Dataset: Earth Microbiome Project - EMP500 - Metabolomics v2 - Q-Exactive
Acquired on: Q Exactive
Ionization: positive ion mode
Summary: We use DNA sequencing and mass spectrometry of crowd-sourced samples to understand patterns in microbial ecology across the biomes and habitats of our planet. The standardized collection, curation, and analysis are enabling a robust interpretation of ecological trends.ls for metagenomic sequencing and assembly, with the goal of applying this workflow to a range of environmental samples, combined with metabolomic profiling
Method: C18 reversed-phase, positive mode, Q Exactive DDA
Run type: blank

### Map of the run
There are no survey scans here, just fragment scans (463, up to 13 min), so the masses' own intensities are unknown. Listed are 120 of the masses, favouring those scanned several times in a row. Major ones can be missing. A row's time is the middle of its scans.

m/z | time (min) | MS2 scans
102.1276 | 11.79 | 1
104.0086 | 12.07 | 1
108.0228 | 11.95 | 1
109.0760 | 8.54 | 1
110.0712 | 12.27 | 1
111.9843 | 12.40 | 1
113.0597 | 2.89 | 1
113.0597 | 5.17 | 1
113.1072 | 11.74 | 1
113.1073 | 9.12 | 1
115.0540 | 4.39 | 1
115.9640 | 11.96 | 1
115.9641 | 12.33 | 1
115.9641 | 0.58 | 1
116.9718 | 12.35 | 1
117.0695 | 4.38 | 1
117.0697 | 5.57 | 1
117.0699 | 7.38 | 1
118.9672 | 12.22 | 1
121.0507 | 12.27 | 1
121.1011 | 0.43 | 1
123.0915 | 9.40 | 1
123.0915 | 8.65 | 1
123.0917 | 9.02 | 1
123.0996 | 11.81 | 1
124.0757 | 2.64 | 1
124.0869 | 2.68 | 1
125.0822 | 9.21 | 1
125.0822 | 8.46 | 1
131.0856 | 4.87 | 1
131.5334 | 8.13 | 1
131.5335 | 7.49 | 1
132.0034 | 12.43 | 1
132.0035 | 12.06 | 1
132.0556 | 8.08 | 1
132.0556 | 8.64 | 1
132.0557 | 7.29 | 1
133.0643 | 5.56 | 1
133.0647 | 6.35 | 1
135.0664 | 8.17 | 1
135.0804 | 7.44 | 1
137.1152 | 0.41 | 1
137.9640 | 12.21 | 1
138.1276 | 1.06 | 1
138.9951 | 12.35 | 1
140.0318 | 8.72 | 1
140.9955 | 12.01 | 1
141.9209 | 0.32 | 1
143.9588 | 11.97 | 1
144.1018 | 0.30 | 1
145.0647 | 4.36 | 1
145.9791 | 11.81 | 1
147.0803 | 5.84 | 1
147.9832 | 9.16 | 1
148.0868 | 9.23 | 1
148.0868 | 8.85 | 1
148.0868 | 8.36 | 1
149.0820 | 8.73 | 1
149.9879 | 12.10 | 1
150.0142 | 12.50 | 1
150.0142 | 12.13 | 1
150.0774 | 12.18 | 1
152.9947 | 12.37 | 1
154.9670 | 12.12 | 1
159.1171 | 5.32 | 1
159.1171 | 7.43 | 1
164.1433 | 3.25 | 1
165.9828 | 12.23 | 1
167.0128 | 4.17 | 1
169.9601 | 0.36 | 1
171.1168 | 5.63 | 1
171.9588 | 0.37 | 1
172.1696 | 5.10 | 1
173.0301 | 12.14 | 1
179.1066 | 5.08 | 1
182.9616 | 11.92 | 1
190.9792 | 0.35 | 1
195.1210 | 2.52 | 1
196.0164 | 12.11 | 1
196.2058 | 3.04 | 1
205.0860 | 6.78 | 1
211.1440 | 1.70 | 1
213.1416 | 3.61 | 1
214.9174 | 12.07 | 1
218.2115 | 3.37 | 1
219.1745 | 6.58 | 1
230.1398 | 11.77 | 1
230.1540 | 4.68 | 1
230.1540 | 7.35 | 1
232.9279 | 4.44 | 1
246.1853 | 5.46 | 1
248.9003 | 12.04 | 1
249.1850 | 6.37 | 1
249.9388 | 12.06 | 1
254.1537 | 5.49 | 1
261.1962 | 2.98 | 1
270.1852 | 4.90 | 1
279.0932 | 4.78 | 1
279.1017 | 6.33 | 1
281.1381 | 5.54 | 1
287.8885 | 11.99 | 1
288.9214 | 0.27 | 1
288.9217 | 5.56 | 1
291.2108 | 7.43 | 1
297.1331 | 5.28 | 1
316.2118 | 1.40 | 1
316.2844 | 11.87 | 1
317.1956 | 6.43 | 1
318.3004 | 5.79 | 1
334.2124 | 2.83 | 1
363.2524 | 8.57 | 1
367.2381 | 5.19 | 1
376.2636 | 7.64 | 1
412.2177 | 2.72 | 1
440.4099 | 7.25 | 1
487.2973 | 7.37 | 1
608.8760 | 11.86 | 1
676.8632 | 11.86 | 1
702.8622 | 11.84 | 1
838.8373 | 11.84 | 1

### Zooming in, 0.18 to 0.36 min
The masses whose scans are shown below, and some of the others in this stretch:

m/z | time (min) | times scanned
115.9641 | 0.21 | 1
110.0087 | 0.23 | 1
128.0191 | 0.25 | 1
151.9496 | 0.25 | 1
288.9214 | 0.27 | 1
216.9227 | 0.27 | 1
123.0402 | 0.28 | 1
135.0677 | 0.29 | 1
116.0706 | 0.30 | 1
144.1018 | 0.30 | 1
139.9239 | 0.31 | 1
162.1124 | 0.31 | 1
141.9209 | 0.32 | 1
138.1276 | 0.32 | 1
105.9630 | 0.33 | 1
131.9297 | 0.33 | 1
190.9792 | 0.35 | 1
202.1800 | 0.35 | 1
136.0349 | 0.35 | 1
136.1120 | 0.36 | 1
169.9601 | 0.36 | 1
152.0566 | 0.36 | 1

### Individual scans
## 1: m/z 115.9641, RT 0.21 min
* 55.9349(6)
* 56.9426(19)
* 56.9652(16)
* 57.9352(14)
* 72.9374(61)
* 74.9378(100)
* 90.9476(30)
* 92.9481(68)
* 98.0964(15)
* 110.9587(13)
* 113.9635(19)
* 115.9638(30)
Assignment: Reads as inorganic or metal-containing ion.

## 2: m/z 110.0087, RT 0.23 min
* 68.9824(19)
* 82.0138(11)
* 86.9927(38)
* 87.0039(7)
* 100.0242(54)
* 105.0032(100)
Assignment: Probably not a sample metabolite as such: magnesium adduct ion, MgC3H4NO2+.

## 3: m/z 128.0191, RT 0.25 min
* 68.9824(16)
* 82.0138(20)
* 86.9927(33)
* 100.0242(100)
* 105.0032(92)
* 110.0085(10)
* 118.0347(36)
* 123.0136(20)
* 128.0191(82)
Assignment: Probably not a sample metabolite as such: magnesium adduct ion, MgC3H6NO3+.

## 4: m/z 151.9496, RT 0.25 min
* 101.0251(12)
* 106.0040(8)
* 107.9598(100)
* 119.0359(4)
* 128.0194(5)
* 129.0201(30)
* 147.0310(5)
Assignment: Reads as inorganic or metal-containing ion.

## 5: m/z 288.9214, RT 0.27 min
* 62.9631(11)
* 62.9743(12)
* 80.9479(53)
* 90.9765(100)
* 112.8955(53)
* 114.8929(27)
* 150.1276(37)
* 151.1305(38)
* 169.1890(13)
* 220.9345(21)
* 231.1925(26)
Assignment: Reads as inorganic or metal-containing ion.

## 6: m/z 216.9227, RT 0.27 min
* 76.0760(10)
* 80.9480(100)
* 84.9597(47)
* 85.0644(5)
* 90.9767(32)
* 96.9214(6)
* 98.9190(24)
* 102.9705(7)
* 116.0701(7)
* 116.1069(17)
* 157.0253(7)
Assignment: Reads as inorganic or metal-containing ion.

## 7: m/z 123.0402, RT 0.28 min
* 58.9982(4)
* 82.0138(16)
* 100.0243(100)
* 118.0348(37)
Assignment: Probably not a sample metabolite as such: magnesium adduct ion, MgC4H7N2O+.

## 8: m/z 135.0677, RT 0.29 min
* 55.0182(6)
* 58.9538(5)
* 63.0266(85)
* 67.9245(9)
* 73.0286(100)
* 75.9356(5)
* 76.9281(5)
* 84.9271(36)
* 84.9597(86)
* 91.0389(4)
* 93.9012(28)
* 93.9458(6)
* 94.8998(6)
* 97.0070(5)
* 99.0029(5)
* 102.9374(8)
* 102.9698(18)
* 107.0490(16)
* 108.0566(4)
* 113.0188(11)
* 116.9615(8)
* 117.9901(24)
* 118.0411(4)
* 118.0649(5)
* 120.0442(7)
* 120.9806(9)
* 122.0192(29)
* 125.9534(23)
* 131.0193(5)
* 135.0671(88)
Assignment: Low-mass fragments fit 118.0649 C8H8N+, 107.0490 C7H7O+. No formula scored well. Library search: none.

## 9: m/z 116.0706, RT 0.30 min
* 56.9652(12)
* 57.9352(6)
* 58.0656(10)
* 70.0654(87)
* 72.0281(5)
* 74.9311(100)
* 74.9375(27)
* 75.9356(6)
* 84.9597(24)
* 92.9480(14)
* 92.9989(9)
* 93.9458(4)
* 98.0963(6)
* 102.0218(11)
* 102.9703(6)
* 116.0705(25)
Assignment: Ion formula C5H10NO2+; adduct and structure open. This scan alone may not settle the call. Some main peaks are unassigned, so the spectrum may be mixed.

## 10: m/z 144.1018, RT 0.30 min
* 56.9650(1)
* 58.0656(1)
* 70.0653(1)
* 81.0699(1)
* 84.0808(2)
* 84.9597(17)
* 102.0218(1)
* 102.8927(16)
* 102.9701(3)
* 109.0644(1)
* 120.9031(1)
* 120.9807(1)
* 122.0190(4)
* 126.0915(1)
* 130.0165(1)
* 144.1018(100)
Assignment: Ion formula probably C7H14NO2+.

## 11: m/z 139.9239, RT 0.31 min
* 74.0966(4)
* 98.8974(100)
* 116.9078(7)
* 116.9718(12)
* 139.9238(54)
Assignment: Reads as inorganic or metal-containing ion.

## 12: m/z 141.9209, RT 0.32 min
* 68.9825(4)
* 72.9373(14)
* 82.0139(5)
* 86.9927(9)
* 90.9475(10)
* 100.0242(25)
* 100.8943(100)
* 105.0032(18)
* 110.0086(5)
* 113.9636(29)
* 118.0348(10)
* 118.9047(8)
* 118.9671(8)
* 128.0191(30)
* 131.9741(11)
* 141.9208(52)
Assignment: Reads as inorganic or metal-containing ion.

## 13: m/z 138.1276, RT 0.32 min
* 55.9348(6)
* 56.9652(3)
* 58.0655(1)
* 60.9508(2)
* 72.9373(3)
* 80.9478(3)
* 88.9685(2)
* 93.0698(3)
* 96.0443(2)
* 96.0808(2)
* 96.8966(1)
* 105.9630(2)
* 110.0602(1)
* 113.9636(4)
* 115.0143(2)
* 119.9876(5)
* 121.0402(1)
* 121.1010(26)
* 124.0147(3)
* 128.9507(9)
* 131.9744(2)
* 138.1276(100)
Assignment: Ion formula probably C9H16N+.

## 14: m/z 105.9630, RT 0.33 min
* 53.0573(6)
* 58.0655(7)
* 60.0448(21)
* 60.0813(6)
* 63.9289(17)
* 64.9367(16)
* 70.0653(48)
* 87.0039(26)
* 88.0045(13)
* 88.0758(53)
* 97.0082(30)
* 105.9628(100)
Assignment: No formula scored well. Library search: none.

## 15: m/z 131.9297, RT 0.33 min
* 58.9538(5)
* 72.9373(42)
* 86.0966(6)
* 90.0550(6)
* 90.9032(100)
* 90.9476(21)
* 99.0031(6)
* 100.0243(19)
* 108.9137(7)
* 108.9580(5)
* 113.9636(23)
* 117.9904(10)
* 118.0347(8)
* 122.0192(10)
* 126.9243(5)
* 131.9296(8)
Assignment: Reads as inorganic or metal-containing ion.

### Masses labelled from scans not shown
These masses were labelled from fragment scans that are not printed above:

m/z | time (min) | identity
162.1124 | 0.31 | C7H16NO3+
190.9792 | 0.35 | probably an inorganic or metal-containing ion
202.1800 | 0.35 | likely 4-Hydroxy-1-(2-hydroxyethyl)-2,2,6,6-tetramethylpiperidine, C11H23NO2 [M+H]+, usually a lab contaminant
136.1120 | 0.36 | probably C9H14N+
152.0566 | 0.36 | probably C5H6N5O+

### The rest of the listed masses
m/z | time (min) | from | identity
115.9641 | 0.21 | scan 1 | probably an inorganic or metal-containing ion
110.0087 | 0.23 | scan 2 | probably a magnesium adduct ion
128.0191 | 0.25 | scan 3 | probably a magnesium adduct ion
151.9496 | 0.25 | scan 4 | probably an inorganic or metal-containing ion
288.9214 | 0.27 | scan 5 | probably an inorganic or metal-containing ion
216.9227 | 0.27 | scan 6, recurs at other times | probably an inorganic or metal-containing ion (perhaps background, or a peak's tail)
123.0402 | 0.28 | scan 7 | probably a magnesium adduct ion
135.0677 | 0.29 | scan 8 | unassigned
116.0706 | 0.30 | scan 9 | probably C5H10NO2+ (the spectrum may be mixed)
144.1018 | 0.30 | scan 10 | tentatively C7H14NO2+
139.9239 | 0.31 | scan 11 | probably an inorganic or metal-containing ion
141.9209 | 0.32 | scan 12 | probably an inorganic or metal-containing ion
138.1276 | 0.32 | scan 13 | tentatively C9H16N+
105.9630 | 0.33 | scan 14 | unassigned
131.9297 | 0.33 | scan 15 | probably an inorganic or metal-containing ion
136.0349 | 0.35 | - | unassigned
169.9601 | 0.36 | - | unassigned